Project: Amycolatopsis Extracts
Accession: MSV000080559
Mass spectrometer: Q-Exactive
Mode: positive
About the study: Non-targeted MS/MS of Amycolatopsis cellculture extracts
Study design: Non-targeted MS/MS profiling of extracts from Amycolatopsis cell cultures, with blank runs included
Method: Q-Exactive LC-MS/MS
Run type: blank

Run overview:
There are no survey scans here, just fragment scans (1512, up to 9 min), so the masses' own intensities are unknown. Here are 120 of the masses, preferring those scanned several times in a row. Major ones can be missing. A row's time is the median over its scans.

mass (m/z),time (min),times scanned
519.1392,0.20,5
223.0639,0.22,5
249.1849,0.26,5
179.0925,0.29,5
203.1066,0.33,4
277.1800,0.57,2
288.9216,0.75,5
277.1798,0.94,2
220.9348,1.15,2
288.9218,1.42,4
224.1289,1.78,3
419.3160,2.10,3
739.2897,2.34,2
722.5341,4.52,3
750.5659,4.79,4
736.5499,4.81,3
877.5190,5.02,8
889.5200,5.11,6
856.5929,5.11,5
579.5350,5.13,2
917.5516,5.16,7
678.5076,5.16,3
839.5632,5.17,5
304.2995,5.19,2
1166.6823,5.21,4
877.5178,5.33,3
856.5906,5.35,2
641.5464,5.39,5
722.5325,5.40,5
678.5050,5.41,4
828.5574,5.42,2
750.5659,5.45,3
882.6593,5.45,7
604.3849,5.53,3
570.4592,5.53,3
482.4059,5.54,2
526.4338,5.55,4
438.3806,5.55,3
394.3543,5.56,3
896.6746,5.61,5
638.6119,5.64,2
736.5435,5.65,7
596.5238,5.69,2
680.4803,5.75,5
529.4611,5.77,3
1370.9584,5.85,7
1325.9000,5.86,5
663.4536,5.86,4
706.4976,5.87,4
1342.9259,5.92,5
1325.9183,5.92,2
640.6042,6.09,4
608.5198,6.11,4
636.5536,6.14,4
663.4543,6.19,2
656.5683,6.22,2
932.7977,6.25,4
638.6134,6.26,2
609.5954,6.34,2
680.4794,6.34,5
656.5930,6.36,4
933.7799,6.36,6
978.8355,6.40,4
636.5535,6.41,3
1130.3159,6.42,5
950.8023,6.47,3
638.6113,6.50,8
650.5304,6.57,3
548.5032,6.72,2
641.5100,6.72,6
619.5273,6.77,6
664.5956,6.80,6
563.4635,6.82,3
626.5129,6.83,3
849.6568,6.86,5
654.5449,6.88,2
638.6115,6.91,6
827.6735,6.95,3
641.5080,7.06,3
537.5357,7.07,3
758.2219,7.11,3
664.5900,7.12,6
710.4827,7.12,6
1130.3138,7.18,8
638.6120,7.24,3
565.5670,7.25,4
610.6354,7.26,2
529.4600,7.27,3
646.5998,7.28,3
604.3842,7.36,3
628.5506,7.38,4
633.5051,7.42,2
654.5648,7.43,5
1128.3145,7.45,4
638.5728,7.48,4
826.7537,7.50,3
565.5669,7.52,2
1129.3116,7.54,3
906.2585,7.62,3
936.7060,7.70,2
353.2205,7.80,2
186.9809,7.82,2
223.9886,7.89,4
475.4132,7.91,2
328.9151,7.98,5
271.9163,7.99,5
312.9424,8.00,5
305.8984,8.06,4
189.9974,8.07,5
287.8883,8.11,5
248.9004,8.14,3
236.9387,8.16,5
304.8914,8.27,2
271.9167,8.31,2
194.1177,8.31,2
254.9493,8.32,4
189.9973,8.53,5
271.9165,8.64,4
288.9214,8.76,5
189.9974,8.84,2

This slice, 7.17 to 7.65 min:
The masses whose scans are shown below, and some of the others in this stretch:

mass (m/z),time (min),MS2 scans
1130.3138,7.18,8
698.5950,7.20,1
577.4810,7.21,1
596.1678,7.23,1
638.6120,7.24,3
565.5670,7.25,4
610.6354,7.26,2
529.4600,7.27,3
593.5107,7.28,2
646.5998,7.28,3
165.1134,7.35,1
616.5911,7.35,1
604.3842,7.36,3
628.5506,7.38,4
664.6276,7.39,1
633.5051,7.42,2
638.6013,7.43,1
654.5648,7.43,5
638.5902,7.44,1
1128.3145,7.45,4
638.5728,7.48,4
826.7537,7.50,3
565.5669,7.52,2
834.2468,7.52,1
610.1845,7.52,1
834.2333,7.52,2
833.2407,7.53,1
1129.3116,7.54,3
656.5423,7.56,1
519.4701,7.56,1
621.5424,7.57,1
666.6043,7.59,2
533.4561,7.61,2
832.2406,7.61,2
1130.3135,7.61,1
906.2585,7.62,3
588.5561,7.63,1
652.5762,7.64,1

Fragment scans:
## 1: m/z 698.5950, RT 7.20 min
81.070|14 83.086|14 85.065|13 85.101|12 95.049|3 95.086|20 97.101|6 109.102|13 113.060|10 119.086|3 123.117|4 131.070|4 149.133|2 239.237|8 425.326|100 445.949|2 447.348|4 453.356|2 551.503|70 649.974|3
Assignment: C41H80NO7+; most likely C41H76O7 as [M+NH4]+. No structure assigned. (p = 0.92). Class: Glycerolipids.
Peak formulas, by exact mass: m/z 81.070 C6H9+; m/z 83.086 C6H11+; m/z 85.065 C5H9O+; m/z 85.101 C6H13+; m/z 95.086 C7H11+; m/z 97.101 C7H13+; m/z 109.102 C8H13+; m/z 113.060 C6H9O2+; m/z 123.117 C9H15+; m/z 239.237 C16H31O+; m/z 425.326 C25H45O5+; m/z 551.503 C35H67O4+ (C6H13NO3 lost)

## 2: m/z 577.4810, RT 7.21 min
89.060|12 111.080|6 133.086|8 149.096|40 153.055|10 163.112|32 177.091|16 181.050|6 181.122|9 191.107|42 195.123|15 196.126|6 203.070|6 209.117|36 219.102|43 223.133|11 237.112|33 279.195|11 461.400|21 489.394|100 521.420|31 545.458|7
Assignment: Neutral losses: C4H8 to 521.420. By mass alone: 89.060 C4H9O2+. Ranked ion formulas (unconfirmed): C36H65O5+ 0.34; C31H65N2O7+ 0.09.

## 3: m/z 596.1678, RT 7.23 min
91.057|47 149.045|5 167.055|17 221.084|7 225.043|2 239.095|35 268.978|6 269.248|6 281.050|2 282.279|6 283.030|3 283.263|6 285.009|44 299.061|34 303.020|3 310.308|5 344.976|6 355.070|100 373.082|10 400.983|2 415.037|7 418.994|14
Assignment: Likely siloxane background ion. (p = 0.95)

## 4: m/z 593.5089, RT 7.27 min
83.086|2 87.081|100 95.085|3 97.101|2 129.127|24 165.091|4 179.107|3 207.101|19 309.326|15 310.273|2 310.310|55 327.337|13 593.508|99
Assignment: Ranked ion formulas (unconfirmed): C32H69N2O7+ 0.08.

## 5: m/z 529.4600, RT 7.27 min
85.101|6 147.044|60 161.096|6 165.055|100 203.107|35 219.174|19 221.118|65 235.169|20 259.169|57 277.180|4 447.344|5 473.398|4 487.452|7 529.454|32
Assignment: [M+H]+ of C35H60O3; a weak lead is CCCCCCCCCCCCCCCCCCOC(=O)C=Cc1cc(C(C)(C)C)c(O)c(C(C)(C)C)c1 or something close to it. (p = 0.69).
Peak formulas, by exact mass: m/z 85.101 C6H13+; m/z 147.044 C9H7O2+; m/z 161.096 C11H13O+; m/z 165.055 C9H9O3+; m/z 203.107 C13H15O2+; m/z 219.174 C15H23O+; m/z 221.118 C13H17O3+; m/z 235.169 C15H23O2+; m/z 259.169 C17H23O2+; m/z 487.452 C33H59O2+ (C2H2O lost)

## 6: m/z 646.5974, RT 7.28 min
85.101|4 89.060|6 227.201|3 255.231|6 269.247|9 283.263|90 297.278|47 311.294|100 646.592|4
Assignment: Ranked ion formulas (unconfirmed): C38H80NO6+ 0.64. Top candidate: [M+NH4]+ of C38H76O6. Assuming C38H80NO6+: assigned ions: 311.294 C20H39O2+, 297.278 C19H37O2+, 283.263 C18H35O2+, 269.247 C17H33O2+, 255.231 C16H31O2+.

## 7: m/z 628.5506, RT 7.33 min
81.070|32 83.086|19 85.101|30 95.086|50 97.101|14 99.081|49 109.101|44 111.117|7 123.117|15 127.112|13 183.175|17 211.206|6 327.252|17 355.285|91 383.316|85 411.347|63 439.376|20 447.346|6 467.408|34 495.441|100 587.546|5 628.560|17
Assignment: Lipid: TG 34:0 (C37H70O6, [M+NH4]+).
Peak formulas, by exact mass: m/z 81.070 C6H9+; m/z 83.086 C6H11+; m/z 85.101 C6H13+; m/z 95.086 C7H11+; m/z 97.101 C7H13+; m/z 99.081 C6H11O+; m/z 109.101 C8H13+; m/z 111.117 C8H15+; m/z 123.117 C9H15+; m/z 127.112 C8H15O+; m/z 183.175 C12H23O+; m/z 211.206 C14H27O+; m/z 327.252 C19H35O4+; m/z 355.285 C21H39O4+; m/z 383.316 C23H43O4+; m/z 411.347 C25H47O4+; m/z 439.376 C27H51O4+ (C10H23NO2 lost); m/z 467.408 C29H55O4+ (C8H19NO2 lost); m/z 495.441 C31H59O4+ (C6H15NO2 lost)

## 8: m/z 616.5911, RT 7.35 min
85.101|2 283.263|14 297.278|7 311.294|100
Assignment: Ranked ion formulas (unconfirmed): C37H78NO5+ 0.62. Top candidate: [M+NH4]+ of C37H74O5. Assuming C37H78NO5+: assigned product ions: 311.294 C20H39O2+, 297.278 C19H37O2+, 283.263 C18H35O2+.

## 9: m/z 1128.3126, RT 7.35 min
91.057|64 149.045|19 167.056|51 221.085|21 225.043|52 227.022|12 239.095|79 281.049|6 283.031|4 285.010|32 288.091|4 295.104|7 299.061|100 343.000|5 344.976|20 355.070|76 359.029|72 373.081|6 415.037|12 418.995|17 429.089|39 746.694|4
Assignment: Likely siloxane background ion. (p = 0.95)

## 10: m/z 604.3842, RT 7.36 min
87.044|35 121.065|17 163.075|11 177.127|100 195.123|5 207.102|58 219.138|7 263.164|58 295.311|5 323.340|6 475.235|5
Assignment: [M+NH4]+ of C34H50O8, probably Cc1cc(CCC(=O)OCCOCCOCCOC(=O)CCc2cc(C)c(O)c(C(C)(C)C)c2)cc(C(C)(C)C)c1O. (p = 0.84).
Chance of each structure for C34H50O8 [M+NH4]+: Cc1cc(CCC(=O)OCCOCCOCCOC(=O)CCc2cc(C)c(O)c(C(C)(C)C)c2)cc(C(C)(C)C)c1O 84%; not listed 16%
Peak formulas, by exact mass: m/z 87.044 C4H7O2+; m/z 121.065 C8H9O+; m/z 163.075 C10H11O2+; m/z 177.127 C12H17O+; m/z 195.123 C8H19O5+; m/z 207.102 C12H15O3+; m/z 219.138 C14H19O2+; m/z 263.164 C16H23O3+; m/z 475.235 C26H35O8+ (C8H19N lost)

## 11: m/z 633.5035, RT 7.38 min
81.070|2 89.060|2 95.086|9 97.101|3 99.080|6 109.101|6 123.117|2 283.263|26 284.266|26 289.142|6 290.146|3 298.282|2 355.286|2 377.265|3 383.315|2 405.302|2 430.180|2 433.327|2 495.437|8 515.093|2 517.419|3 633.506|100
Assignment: Appears at about the same time as scan 7, and together they fit one molecule, C37H70O6, as [M+NH4]+ there and [M+Na]+ here. That would make the ion C37H70NaO6+.
Peak formulas, by exact mass: m/z 81.070 C6H9+; m/z 95.086 C7H11+; m/z 97.101 C7H13+; m/z 99.080 C6H11O+; m/z 109.101 C8H13+; m/z 123.117 C9H15+; m/z 283.263 C18H35O2+; m/z 355.286 C21H39O4+; m/z 377.265 C21H38NaO4+; m/z 433.327 C25H46NaO4+; m/z 495.437 C29H60NaO4+ (C8H10O2 lost); m/z 517.419 C31H58NaO4+ (C6H12O2 lost); m/z 633.506 C37H70NaO6+ (precursor)

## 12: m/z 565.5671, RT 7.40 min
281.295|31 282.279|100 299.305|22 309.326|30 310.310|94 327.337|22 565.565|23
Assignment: [M+H]+ of C36H72N2O2; probably N-[2-(hexadecanoylamino)ethyl]octadecanamide, CCCCCCCCCCCCCCCCCC(=O)NCCNC(=O)CCCCCCCCCCCCCCC or a near isomer. (p = 0.73). Class: Fatty Acyls.
Peak formulas, by exact mass: m/z 281.295 C18H37N2+; m/z 282.279 C18H36NO+; m/z 299.305 C18H39N2O+; m/z 309.326 C20H41N2+; m/z 310.310 C20H40NO+; m/z 327.337 C20H43N2O+; m/z 565.565 C36H73N2O2+ (precursor)

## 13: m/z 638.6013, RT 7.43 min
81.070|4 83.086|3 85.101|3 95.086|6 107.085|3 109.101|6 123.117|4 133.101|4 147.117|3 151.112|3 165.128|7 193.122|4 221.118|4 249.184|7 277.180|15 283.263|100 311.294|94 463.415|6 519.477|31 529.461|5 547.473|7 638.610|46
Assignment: By mass alone: 109.101 C8H13+, 95.086 C7H11+.

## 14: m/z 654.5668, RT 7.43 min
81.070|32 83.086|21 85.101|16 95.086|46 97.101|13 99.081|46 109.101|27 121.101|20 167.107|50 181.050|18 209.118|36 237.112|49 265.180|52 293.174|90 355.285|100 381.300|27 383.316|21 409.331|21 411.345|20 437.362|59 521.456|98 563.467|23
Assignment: triacylglycerol; TG 36:1; C39H72O6; [M+NH4]+. Only the total of carbons and double bonds is known.
Peak formulas, by exact mass: m/z 81.070 C6H9+; m/z 83.086 C6H11+; m/z 85.101 C6H13+; m/z 95.086 C7H11+; m/z 97.101 C7H13+; m/z 99.081 C6H11O+; m/z 109.101 C8H13+; m/z 121.101 C9H13+; m/z 167.107 C10H15O2+; m/z 181.050 C9H9O4+; m/z 209.118 C12H17O3+; m/z 237.112 C13H17O4+; m/z 265.180 C16H25O3+; m/z 293.174 C17H25O4+; m/z 355.285 C21H39O4+; m/z 381.300 C23H41O4+; m/z 383.316 C23H43O4+; m/z 409.331 C25H45O4+; m/z 411.345 C25H47O4+; m/z 437.362 C27H49O4+; m/z 521.456 C33H61O4+ (C6H15NO2 lost)

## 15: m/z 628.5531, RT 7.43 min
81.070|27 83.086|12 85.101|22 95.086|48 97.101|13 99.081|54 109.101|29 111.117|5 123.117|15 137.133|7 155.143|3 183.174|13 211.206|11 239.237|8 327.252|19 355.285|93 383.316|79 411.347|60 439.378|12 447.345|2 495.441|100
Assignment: [M+NH4]+ of TG 34:0, C37H70O6 (rule-based lipid annotation).
Peak formulas, by exact mass: m/z 81.070 C6H9+; m/z 83.086 C6H11+; m/z 85.101 C6H13+; m/z 95.086 C7H11+; m/z 97.101 C7H13+; m/z 99.081 C6H11O+; m/z 109.101 C8H13+; m/z 111.117 C8H15+; m/z 123.117 C9H15+; m/z 137.133 C10H17+; m/z 183.174 C12H23O+; m/z 211.206 C14H27O+; m/z 239.237 C16H31O+; m/z 327.252 C19H35O4+; m/z 355.285 C21H39O4+; m/z 383.316 C23H43O4+; m/z 411.347 C25H47O4+; m/z 439.378 C27H51O4+ (C10H23NO2 lost); m/z 495.441 C31H59O4+ (C6H15NO2 lost)

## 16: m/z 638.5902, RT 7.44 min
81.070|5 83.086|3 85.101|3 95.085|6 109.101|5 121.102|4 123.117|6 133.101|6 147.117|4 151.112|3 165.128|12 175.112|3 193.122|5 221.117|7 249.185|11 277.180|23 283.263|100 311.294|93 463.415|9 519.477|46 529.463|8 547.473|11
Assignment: Ion formula probably C43H76NO2+. A better scan would help confirm this. (p = 0.78).
Peak formulas, by exact mass: m/z 81.070 C6H9+; m/z 95.085 C7H11+; m/z 109.101 C8H13+; m/z 123.117 C9H15+; m/z 133.101 C10H13+; m/z 147.117 C11H15+; m/z 165.128 C11H17O+; m/z 193.122 C12H17O2+; m/z 249.185 C16H25O2+; m/z 283.263 C18H35O2+; m/z 311.294 C20H39O2+

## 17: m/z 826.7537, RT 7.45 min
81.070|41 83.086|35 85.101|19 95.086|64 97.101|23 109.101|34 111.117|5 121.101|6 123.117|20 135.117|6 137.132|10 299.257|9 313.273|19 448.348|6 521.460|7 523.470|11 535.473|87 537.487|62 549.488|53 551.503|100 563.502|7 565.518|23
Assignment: Ion formula probably C50H100NO7+.
Peak formulas, by exact mass: m/z 81.070 C6H9+; m/z 83.086 C6H11+; m/z 85.101 C6H13+; m/z 95.086 C7H11+; m/z 97.101 C7H13+; m/z 109.101 C8H13+; m/z 111.117 C8H15+; m/z 121.101 C9H13+; m/z 123.117 C9H15+; m/z 135.117 C10H15+; m/z 137.132 C10H17+; m/z 299.257 C18H35O3+; m/z 313.273 C19H37O3+; m/z 523.470 C33H63O4+; m/z 537.487 C34H65O4+; m/z 551.503 C35H67O4+; m/z 565.518 C36H69O4+

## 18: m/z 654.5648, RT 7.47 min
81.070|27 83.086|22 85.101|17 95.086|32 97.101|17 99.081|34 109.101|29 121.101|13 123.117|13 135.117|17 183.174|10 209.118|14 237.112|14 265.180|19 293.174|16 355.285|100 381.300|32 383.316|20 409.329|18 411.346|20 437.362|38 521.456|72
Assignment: [M+NH4]+ of TG 36:1, C39H72O6 (rule-based lipid annotation).
Peak formulas, by exact mass: m/z 81.070 C6H9+; m/z 83.086 C6H11+; m/z 85.101 C6H13+; m/z 95.086 C7H11+; m/z 97.101 C7H13+; m/z 99.081 C6H11O+; m/z 109.101 C8H13+; m/z 121.101 C9H13+; m/z 123.117 C9H15+; m/z 135.117 C10H15+; m/z 183.174 C12H23O+; m/z 209.118 C12H17O3+; m/z 237.112 C13H17O4+; m/z 265.180 C16H25O3+; m/z 293.174 C17H25O4+; m/z 355.285 C21H39O4+; m/z 381.300 C23H41O4+; m/z 383.316 C23H43O4+; m/z 409.329 C25H45O4+; m/z 411.346 C25H47O4+; m/z 437.362 C27H49O4+; m/z 521.456 C33H61O4+ (C6H15NO2 lost)

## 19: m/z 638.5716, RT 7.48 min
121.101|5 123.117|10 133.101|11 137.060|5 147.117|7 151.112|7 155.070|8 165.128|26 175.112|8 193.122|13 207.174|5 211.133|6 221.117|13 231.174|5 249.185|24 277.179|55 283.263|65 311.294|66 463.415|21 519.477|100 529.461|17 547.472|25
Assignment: C39H76NO5+; most likely C39H72O5 as [M+NH4]+. No structure assigned. A better scan would help confirm this. (p = 0.79).
Peak formulas, by exact mass: m/z 121.101 C9H13+; m/z 123.117 C9H15+; m/z 133.101 C10H13+; m/z 137.060 C8H9O2+; m/z 147.117 C11H15+; m/z 151.112 C10H15O+; m/z 155.070 C8H11O3+; m/z 165.128 C11H17O+; m/z 175.112 C12H15O+; m/z 193.122 C12H17O2+; m/z 207.174 C14H23O+; m/z 211.133 C12H19O3+; m/z 221.117 C13H17O3+; m/z 231.174 C16H23O+; m/z 249.185 C16H25O2+; m/z 277.179 C17H25O3+; m/z 283.263 C18H35O2+; m/z 311.294 C20H39O2+; m/z 463.415 C30H55O3+ (C9H21NO2 lost); m/z 519.477 C34H63O3+ (C5H13NO2 lost)

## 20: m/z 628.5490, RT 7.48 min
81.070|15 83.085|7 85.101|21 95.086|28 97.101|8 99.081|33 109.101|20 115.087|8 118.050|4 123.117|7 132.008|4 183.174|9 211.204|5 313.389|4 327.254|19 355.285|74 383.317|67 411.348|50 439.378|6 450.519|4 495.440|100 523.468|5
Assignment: Lipid: TG 34:0 (C37H70O6, [M+NH4]+). Sum composition; the individual chains are not resolved.
Peak formulas, by exact mass: m/z 81.070 C6H9+; m/z 83.085 C6H11+; m/z 85.101 C6H13+; m/z 95.086 C7H11+; m/z 97.101 C7H13+; m/z 99.081 C6H11O+; m/z 109.101 C8H13+; m/z 123.117 C9H15+; m/z 183.174 C12H23O+; m/z 211.204 C14H27O+; m/z 327.254 C19H35O4+; m/z 355.285 C21H39O4+; m/z 383.317 C23H43O4+; m/z 411.348 C25H47O4+; m/z 439.378 C27H51O4+ (C10H23NO2 lost); m/z 495.440 C31H59O4+ (C6H15NO2 lost); m/z 523.468 C33H63O4+ (C4H11NO2 lost)

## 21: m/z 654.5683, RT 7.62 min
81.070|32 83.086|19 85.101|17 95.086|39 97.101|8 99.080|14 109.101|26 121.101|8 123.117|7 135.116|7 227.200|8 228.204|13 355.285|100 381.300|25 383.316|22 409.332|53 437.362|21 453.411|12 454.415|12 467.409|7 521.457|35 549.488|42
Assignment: Level 3: TG 36:1 | C39H72O6 | [M+NH4]+. Sum composition; the individual chains are not resolved.
Peak formulas, by exact mass: m/z 81.070 C6H9+; m/z 83.086 C6H11+; m/z 85.101 C6H13+; m/z 95.086 C7H11+; m/z 97.101 C7H13+; m/z 99.080 C6H11O+; m/z 109.101 C8H13+; m/z 121.101 C9H13+; m/z 123.117 C9H15+; m/z 135.116 C10H15+; m/z 227.200 C14H27O2+; m/z 355.285 C21H39O4+; m/z 381.300 C23H41O4+; m/z 383.316 C23H43O4+; m/z 409.332 C25H45O4+; m/z 437.362 C27H49O4+; m/z 467.409 C29H55O4+ (C10H21NO2 lost); m/z 521.457 C33H61O4+ (C6H15NO2 lost); m/z 549.488 C35H65O4+ (C4H11NO2 lost)

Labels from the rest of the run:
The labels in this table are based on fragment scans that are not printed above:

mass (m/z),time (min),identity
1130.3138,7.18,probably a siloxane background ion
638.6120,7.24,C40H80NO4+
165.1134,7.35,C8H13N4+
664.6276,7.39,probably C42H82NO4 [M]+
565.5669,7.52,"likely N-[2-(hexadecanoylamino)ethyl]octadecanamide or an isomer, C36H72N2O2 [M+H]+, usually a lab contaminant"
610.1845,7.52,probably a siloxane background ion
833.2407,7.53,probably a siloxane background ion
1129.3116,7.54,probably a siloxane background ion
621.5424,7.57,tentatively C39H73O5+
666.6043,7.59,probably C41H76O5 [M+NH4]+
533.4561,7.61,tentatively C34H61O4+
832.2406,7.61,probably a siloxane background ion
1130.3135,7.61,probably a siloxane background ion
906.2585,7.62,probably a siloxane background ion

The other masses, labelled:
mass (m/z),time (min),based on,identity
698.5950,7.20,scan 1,probably C41H76O7 [M+NH4]+
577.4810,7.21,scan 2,unknown
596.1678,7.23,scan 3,probably a siloxane background ion
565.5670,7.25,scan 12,"likely N-[2-(hexadecanoylamino)ethyl]octadecanamide or an isomer, C36H72N2O2 [M+H]+, usually a lab contaminant"
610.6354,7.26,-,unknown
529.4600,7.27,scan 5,"tentatively CCCCCCCCCCCCCCCCCCOC(=O)C=Cc1cc(C(C)(C)C)c(O)c(C(C)(C)C)c1 or an isomer, C35H60O3 [M+H]+, usually a lab contaminant"
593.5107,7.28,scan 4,unknown
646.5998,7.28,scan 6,unknown
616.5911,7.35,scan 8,unknown
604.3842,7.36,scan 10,"likely Cc1cc(CCC(=O)OCCOCCOCCOC(=O)CCc2cc(C)c(O)c(C(C)(C)C)c2)cc(C(C)(C)C)c1O, C34H50O8 [M+NH4]+, usually a lab contaminant"
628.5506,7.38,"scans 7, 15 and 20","TG 34:0, C37H70O6 [M+NH4]+"
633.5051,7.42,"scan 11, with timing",probably [M+Na]+ of the molecule that gives 628.5506 (TG 34:0)
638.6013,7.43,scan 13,unknown
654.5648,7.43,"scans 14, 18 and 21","TG 36:1, C39H72O6 [M+NH4]+"
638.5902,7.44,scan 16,tentatively C43H76NO2+
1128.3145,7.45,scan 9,probably a siloxane background ion
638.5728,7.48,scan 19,probably C39H72O5 [M+NH4]+
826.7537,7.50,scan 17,tentatively C50H100NO7+
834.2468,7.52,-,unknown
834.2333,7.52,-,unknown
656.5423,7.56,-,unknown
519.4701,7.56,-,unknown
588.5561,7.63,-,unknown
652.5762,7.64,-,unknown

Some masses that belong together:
- At 7.38 min, 2 masses probably come from one molecule, TG 34:0 (C37H70O6): 628.5506 [M+NH4]+ and 633.5051 [M+Na]+.